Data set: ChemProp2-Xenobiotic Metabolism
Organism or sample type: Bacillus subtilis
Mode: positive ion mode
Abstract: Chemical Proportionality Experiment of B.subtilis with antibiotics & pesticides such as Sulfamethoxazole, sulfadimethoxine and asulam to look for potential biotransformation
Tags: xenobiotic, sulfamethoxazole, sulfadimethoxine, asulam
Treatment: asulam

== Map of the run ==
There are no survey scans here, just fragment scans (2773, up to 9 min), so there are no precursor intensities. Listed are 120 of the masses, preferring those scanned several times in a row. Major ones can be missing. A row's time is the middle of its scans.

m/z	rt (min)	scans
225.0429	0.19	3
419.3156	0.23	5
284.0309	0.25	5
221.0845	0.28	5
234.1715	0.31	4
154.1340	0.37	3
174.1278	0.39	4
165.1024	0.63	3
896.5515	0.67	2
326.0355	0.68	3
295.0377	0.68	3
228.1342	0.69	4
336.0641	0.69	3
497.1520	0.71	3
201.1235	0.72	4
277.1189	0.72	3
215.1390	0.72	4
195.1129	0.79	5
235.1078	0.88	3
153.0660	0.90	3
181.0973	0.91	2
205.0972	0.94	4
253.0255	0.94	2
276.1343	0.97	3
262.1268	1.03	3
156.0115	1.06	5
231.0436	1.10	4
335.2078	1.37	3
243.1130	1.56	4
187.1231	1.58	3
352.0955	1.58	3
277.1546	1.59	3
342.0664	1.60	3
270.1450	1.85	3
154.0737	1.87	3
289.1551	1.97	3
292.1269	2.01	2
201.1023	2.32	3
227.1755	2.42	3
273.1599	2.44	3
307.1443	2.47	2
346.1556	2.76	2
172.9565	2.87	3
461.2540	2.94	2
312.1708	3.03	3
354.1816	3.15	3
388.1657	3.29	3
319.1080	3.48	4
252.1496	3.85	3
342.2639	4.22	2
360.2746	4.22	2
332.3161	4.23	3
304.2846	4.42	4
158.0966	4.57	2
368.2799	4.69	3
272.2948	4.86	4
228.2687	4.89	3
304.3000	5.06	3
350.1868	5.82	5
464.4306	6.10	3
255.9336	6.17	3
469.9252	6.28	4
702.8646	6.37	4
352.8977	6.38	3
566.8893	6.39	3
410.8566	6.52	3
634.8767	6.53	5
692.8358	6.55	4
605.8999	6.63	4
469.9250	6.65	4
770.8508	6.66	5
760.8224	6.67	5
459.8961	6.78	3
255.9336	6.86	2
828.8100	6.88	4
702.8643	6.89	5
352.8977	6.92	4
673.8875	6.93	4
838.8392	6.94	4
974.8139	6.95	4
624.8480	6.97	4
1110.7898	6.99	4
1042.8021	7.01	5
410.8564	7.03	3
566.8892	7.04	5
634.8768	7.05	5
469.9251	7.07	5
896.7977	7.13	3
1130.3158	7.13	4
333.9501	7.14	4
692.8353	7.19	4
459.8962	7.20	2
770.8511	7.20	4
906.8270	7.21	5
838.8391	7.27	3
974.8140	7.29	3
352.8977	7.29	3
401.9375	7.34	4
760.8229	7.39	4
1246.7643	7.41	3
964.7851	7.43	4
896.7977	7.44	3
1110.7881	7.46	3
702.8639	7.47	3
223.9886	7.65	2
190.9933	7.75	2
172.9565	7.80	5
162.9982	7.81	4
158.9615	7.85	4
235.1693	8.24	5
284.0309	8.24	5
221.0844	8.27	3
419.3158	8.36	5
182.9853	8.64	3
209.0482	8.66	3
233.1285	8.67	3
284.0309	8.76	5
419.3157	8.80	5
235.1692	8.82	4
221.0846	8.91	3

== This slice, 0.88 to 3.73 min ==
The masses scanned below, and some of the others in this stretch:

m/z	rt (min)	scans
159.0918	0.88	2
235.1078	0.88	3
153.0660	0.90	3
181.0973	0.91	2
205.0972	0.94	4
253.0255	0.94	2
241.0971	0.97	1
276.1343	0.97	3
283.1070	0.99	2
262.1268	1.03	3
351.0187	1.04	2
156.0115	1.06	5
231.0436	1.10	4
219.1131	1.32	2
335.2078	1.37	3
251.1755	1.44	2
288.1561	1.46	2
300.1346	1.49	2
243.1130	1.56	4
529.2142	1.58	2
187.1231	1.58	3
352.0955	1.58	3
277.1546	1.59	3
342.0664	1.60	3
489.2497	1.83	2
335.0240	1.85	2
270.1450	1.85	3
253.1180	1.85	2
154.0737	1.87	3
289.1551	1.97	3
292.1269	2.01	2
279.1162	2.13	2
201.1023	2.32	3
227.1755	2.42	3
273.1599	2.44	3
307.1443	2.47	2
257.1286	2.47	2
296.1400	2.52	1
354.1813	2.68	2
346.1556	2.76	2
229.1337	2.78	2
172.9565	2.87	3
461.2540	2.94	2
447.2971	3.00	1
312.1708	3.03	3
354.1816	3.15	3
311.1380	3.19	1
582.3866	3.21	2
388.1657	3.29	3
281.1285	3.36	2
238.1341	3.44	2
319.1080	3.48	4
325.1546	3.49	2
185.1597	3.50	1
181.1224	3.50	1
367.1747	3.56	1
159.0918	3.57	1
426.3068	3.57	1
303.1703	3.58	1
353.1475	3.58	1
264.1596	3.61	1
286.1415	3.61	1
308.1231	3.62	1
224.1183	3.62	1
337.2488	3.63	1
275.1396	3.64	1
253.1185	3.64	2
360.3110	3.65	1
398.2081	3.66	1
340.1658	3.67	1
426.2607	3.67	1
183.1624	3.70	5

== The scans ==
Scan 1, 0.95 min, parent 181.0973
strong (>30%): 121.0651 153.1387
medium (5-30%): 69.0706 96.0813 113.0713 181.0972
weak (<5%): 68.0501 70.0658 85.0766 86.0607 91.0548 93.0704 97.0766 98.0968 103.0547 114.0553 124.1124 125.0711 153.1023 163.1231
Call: The ion is C9H13N2O2+. (p = 1.00).
Peak assignments: m/z 69.0706 C5H9+; m/z 70.0658 C4H8N+; m/z 93.0704 C7H9+ loss of C2H4N2O2; m/z 96.0813 C6H10N+ loss of C3H3NO2; m/z 113.0713 C5H9N2O+ loss of C4H4O; m/z 121.0651 C8H9O+ loss of CH4N2O; m/z 153.1023 C8H13N2O+ loss of CO; m/z 181.0972 C9H13N2O2+ precursor

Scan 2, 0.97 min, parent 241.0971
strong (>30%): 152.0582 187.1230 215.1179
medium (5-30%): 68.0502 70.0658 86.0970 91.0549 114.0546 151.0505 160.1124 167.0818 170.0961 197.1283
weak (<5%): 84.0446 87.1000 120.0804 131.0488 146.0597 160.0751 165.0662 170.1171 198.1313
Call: The ion is C14H13N2O2+. This ion alone may not settle the call. (p = 0.96).
Peak assignments: m/z 68.0502 C4H6N+; m/z 70.0658 C4H8N+; m/z 84.0446 C4H6NO+; m/z 91.0549 C7H7+; m/z 114.0546 C5H8NO2+; m/z 120.0804 C8H10N+; m/z 131.0488 C9H7O+; m/z 151.0505 C7H7N2O2+ loss of C7H6; m/z 152.0582 C7H8N2O2+•; m/z 170.0961 C12H12N+ loss of C2HNO2

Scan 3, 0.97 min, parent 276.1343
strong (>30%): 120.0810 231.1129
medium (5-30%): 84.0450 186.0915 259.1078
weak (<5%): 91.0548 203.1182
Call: The ion is C14H18N3O3+. (p = 1.00).
Peak assignments: m/z 84.0450 C4H6NO+; m/z 120.0810 C8H10N+; m/z 186.0915 C12H12NO+ loss of C2H6N2O2; m/z 231.1129 C13H15N2O2+ loss of CH3NO; m/z 259.1078 C14H15N2O3+ loss of NH3

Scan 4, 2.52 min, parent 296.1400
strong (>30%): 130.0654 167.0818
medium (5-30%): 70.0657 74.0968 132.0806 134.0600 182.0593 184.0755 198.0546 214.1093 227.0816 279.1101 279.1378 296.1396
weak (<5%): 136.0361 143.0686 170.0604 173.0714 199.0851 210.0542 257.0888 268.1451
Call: Ion formula probably C17H18N3O2+. (p = 0.58).
Peak assignments: m/z 70.0657 C4H8N+; m/z 130.0654 C9H8N+; m/z 132.0806 C9H10N+; m/z 134.0600 C8H8NO+; m/z 167.0818 C8H11N2O2+; m/z 170.0604 C11H8NO+; m/z 173.0714 C10H9N2O+; m/z 184.0755 C12H10NO+; m/z 198.0546 C12H8NO2+ loss of C5H10N2; m/z 227.0816 C13H11N2O2+ loss of C4H7N; m/z 268.1451 C16H18N3O+ loss of CO; m/z 296.1396 C17H18N3O2+ precursor

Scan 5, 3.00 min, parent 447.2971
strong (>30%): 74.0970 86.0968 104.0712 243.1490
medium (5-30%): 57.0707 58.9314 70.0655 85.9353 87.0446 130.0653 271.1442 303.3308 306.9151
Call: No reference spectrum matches. Ranked ion formulas (unconfirmed): C24H39N4O4+ 0.66. The first would be C24H38N4O4 as [M+H]+. If C24H39N4O4+: fragment formulas: 271.1442 C16H19N2O2+, 243.1490 C15H19N2O+, 130.0653 C9H8N+, 104.0712 C4H10NO2+, 87.0446 C4H7O2+, 86.0968 C5H12N+, 74.0970 C4H12N+, 70.0655 C4H8N+, 57.0707 C4H9+.

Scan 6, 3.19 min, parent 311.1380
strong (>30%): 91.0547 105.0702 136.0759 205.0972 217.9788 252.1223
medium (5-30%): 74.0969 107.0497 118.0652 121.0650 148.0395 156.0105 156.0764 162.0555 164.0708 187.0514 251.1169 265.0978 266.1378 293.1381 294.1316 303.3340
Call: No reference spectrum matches. No confident formula. Small ions: 136.0759 C8H10NO+, 121.0650 C8H9O+, 118.0652 C8H8N+, 107.0497 C7H7O+, 105.0702 C8H9+, 91.0547 C7H7+, 74.0969 C4H12N+.

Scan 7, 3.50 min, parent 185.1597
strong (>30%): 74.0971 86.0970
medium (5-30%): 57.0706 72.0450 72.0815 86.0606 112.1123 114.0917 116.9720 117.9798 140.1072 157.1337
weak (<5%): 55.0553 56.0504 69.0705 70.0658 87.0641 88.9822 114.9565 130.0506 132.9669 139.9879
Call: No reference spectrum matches. No confident formula.

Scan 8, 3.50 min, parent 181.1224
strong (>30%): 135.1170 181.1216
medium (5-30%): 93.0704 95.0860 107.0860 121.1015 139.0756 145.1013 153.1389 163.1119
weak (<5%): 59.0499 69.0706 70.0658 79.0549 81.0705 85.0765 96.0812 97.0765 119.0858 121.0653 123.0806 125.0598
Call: [M+H]+ of C11H16O2; best candidate, uncertain: Dihydroactinidiolide, CC1(C)CCCC2(C)OC(=O)C=C12. (p = 0.57).
Candidates for C11H16O2 [M+H]+, with the chance of each: Dihydroactinidiolide, CC1(C)CCCC2(C)OC(=O)C=C12: 57%; 2-(3,3-dimethyl-2-bicyclo[2.2.1]heptanylidene)acetic acid, CC1(C)C(=CC(=O)O)C2CCC1C2: 3%; none of these: 40%
Peak assignments: m/z 59.0499 C3H7O+; m/z 69.0706 C5H9+; m/z 79.0549 C6H7+; m/z 81.0705 C6H9+; m/z 93.0704 C7H9+ loss of C4H8O2; m/z 95.0860 C7H11+ loss of C4H6O2; m/z 107.0860 C8H11+ loss of C3H6O2; m/z 119.0858 C9H11+ loss of C2H6O2; m/z 121.0653 C8H9O+ loss of C3H8O; m/z 121.1015 C9H13+ loss of C2H4O2; m/z 123.0806 C8H11O+ loss of C3H6O; m/z 125.0598 C7H9O2+ loss of C4H8; m/z 135.1170 C10H15+ loss of CH2O2; m/z 139.0756 C8H11O2+ loss of C3H6; m/z 145.1013 C11H13+ loss of 2 H2O; m/z 163.1119 C11H15O+ loss of H2O; m/z 181.1216 C11H17O2+ precursor

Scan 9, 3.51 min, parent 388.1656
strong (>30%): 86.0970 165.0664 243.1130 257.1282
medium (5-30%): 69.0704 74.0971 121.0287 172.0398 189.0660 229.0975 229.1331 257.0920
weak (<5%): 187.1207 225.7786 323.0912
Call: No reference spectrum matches. No confident formula. Small ions: 86.0970 C5H12N+, 74.0971 C4H12N+, 69.0704 C5H9+.

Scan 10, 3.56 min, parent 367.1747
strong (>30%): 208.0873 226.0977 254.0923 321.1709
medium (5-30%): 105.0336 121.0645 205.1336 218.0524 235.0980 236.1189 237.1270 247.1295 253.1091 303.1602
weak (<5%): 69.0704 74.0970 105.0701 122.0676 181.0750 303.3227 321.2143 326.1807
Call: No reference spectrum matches. No confident formula. Losses from the precursor: CH2O2 to 321.1709, CH2O2 + H2O to 303.1602.

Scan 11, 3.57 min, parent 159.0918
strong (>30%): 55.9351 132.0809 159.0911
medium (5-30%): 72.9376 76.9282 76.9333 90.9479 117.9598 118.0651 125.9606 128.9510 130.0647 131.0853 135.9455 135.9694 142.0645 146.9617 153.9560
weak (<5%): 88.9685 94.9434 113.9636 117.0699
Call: Likely formula C10H10N2 ([M+H]+, ion C10H11N2+).

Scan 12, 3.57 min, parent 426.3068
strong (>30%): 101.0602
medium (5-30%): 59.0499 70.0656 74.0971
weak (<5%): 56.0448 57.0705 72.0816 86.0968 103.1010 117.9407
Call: Likely formula C20H40O8 ([M+NH4]+, ion C20H44NO8+). This scan alone may not settle the call. (p = 0.72).
Peak assignments: m/z 59.0499 C3H7O+; m/z 101.0602 C5H9O2+

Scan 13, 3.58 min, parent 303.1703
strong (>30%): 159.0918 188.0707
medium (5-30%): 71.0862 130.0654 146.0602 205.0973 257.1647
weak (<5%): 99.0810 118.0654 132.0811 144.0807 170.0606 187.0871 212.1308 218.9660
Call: Likely formula C17H22N2O3 ([M+H]+, ion C17H23N2O3+). (p = 1.00).
Candidates for C17H22N2O3 [M+H]+, with the chance of each: 2-(hexanoylamino)-3-(1H-indol-3-yl)propanoic acid, CCCCCC(=O)NC(Cc1c[nH]c2ccccc12)C(=O)O (in silico): 9%; 3-(1H-indol-3-yl)-2-(3-methylpentanoylamino)propanoic acid, CCC(C)CC(=O)NC(Cc1c[nH]c2ccccc12)C(=O)O: 8%; CC(C)C(C)C(=O)NC(Cc1c[nH]c2ccccc12)C(=O)O: 7%; none of these: 76%
Peak assignments: m/z 71.0862 C5H11+; m/z 99.0810 C6H11O+; m/z 130.0654 C9H8N+; m/z 132.0811 C9H10N+; m/z 146.0602 C9H8NO+; m/z 159.0918 C10H11N2+; m/z 188.0707 C11H10NO2+; m/z 205.0973 C11H13N2O2+ loss of C6H10O; m/z 257.1647 C16H21N2O+ loss of CH2O2

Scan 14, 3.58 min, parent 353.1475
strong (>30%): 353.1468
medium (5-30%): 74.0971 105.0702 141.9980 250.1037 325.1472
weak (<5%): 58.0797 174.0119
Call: The ion is C18H22N2NaO4+. This ion alone may not settle the call.

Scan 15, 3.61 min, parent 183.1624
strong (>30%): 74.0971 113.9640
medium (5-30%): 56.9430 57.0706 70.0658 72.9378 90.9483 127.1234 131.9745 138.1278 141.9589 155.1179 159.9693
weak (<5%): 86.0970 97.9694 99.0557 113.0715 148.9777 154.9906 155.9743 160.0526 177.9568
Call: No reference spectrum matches. No confident formula. Small ions: 138.1278 C9H16N+, 127.1234 C7H15N2+.

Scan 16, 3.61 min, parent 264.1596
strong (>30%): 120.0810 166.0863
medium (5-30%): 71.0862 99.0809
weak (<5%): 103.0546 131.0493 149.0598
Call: Likely formula C15H21NO3 ([M+H]+, ion C15H22NO3+). (p = 0.98).
Candidates for C15H21NO3 [M+H]+, with the chance of each: Phe-C6:0, CCCCCC(=O)NC(Cc1ccccc1)C(=O)O: 10%; 2-(4-methylpentanoylamino)-3-phenylpropanoic acid, CC(C)CCC(=O)NC(Cc1ccccc1)C(=O)O: 7%; none of these: 83%
Peak assignments: m/z 71.0862 C5H11+; m/z 99.0809 C6H11O+; m/z 120.0810 C8H10N+; m/z 166.0863 C9H12NO2+ loss of C6H10O

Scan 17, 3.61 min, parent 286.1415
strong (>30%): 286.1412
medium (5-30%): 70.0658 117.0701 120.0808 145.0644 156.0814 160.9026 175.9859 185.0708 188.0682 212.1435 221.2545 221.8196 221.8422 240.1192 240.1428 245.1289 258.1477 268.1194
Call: Comes out with scan 16, and the two masses fit one molecule, C15H21NO3, as [M+H]+ there and [M+Na]+ here. That would make the ion C15H21NNaO3+.

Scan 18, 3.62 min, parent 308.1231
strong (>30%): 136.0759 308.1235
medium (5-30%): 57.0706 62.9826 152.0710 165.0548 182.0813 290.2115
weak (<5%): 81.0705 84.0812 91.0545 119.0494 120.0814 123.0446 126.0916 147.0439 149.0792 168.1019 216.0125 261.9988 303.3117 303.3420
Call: Comes out with scan 16, and together they fit one molecule, C15H21NO3, as [M+H]+ there and [M+2Na-H]+ here. Without that clue: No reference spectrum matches. Ranked ion formulas (unconfirmed): C10H24NNaO6P+ 0.13. Small ions: 152.0710 C8H10NO2+, 136.0759 C8H10NO+, 126.0916 C7H12NO+, 123.0446 C7H7O2+, 120.0814 C8H10N+, 91.0545 C7H7+, 84.0812 C5H10N+.

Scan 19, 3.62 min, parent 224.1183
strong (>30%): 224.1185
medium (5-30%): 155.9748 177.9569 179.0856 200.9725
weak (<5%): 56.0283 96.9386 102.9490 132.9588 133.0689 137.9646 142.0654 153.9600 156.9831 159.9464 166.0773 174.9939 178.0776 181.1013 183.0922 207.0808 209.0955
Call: Ion formula probably C14H14N3+.

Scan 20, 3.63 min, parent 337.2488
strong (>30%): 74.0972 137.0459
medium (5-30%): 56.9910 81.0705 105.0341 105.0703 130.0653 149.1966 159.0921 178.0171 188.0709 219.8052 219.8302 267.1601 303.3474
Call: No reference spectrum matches. No confident formula. Small ions: 137.0459 C5H5N4O+, 130.0653 C9H8N+, 105.0703 C8H9+, 81.0705 C6H9+.

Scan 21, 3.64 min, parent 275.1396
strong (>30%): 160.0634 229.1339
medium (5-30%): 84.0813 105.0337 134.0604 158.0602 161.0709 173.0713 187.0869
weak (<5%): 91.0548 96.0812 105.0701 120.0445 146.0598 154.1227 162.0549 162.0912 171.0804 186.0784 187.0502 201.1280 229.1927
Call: Likely calcium adduct ion: CaC9H23N4O3+. (p = 0.55)

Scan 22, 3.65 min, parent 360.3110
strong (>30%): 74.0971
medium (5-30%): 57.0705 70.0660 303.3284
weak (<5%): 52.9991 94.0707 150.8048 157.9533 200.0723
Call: Ion formula probably C20H42NO4+. (p = 0.78).
Peak assignments: m/z 57.0705 C4H9+; m/z 70.0660 C4H8N+; m/z 74.0971 C4H12N+

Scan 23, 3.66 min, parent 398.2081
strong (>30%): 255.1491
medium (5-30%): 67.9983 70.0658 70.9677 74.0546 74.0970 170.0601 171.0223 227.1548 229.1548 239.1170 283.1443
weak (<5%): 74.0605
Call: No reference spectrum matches. Ranked ion formulas (unconfirmed): C22H28N3O4+ 0.36. Small ions: 74.0970 C4H12N+.

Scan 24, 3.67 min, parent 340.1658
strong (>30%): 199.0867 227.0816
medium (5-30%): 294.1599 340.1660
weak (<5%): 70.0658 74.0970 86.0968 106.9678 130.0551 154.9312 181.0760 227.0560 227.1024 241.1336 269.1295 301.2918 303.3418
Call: Tentatively Cc1nc(C(=O)NC(CC(C)C)C(=O)O)cc2c1[nH]c1ccccc12 or a related isomer (C19H21N3O3, [M+H]+). (p = 0.51). Likely class: Harmala alkaloids.
Peak assignments: m/z 181.0760 C12H9N2+; m/z 199.0867 C12H11N2O+; m/z 227.0816 C13H11N2O2+; m/z 294.1599 C18H20N3O+ loss of CH2O2; m/z 340.1660 C19H22N3O3+ precursor

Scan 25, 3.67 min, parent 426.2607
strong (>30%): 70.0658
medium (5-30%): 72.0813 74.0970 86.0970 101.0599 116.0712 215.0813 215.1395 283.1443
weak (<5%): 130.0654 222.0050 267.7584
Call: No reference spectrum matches. No confident formula. Small ions: 116.0712 C5H10NO2+, 101.0599 C5H9O2+, 86.0970 C5H12N+, 74.0970 C4H12N+, 72.0813 C4H10N+.

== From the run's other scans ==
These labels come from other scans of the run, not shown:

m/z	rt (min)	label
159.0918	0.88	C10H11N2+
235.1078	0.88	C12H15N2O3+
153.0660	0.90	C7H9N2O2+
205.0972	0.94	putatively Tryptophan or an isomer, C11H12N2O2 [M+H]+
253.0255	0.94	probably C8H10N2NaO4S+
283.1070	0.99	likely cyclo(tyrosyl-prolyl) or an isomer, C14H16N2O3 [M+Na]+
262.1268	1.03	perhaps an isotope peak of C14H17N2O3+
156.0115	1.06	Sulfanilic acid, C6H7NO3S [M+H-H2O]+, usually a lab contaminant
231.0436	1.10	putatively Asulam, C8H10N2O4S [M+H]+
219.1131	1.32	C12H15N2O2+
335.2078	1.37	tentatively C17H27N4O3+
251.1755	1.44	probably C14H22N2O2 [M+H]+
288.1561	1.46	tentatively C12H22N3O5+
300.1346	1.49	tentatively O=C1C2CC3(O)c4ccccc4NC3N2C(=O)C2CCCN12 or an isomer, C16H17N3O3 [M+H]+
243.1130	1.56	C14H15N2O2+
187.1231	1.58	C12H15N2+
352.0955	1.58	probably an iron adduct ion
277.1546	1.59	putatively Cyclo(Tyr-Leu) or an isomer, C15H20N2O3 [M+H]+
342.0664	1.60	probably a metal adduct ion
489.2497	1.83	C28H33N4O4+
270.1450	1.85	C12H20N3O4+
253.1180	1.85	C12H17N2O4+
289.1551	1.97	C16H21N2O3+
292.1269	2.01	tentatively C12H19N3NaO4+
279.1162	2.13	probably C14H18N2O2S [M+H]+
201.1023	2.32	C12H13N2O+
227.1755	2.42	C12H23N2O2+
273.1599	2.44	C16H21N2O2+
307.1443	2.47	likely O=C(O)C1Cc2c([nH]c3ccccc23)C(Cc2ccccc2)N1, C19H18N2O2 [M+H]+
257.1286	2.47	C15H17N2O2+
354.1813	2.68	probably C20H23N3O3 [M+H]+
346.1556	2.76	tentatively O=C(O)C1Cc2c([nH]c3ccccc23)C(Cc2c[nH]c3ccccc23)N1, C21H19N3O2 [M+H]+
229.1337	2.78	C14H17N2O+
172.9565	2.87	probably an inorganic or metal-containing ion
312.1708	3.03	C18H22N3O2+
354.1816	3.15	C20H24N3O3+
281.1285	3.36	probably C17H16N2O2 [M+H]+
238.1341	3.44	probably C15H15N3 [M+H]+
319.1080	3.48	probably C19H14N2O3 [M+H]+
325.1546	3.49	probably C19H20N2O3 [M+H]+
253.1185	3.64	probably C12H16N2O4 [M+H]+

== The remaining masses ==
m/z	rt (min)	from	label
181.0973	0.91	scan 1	C9H13N2O2+
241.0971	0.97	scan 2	probably C14H13N2O2+
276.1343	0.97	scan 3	C14H18N3O3+
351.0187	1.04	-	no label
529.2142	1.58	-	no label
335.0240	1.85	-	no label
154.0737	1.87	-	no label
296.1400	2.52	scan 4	tentatively C17H18N3O2+
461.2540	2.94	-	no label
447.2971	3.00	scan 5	no label
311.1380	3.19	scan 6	no label
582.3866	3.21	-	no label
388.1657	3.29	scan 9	no label
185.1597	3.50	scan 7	no label
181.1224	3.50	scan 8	tentatively Dihydroactinidiolide, C11H16O2 [M+H]+
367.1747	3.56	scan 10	no label
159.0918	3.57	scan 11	probably C10H10N2 [M+H]+
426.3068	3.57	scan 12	probably C20H40O8 [M+NH4]+
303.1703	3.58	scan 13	probably C17H22N2O3 [M+H]+
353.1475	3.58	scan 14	probably C18H22N2NaO4+
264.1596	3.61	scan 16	probably C15H21NO3 [M+H]+
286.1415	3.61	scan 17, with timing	probably [M+Na]+ of the molecule that gives 264.1596 (C15H21NO3)
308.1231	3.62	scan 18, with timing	probably [M+2Na-H]+ of the molecule that gives 264.1596 (C15H21NO3)
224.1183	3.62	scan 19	tentatively C14H14N3+
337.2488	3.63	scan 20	no label
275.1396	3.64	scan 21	probably a calcium adduct ion
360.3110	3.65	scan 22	tentatively C20H42NO4+
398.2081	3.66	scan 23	no label
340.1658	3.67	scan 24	tentatively Cc1nc(C(=O)NC(CC(C)C)C(=O)O)cc2c1[nH]c1ccccc12 or an isomer, C19H21N3O3 [M+H]+
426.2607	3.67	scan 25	no label
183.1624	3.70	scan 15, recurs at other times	no label (perhaps background, or a peak's tail)

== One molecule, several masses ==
- At 3.61 min, 3 masses probably come from one molecule, C15H21NO3: 264.1596 [M+H]+, 286.1415 [M+Na]+ and 308.1231 [M+2Na-H]+.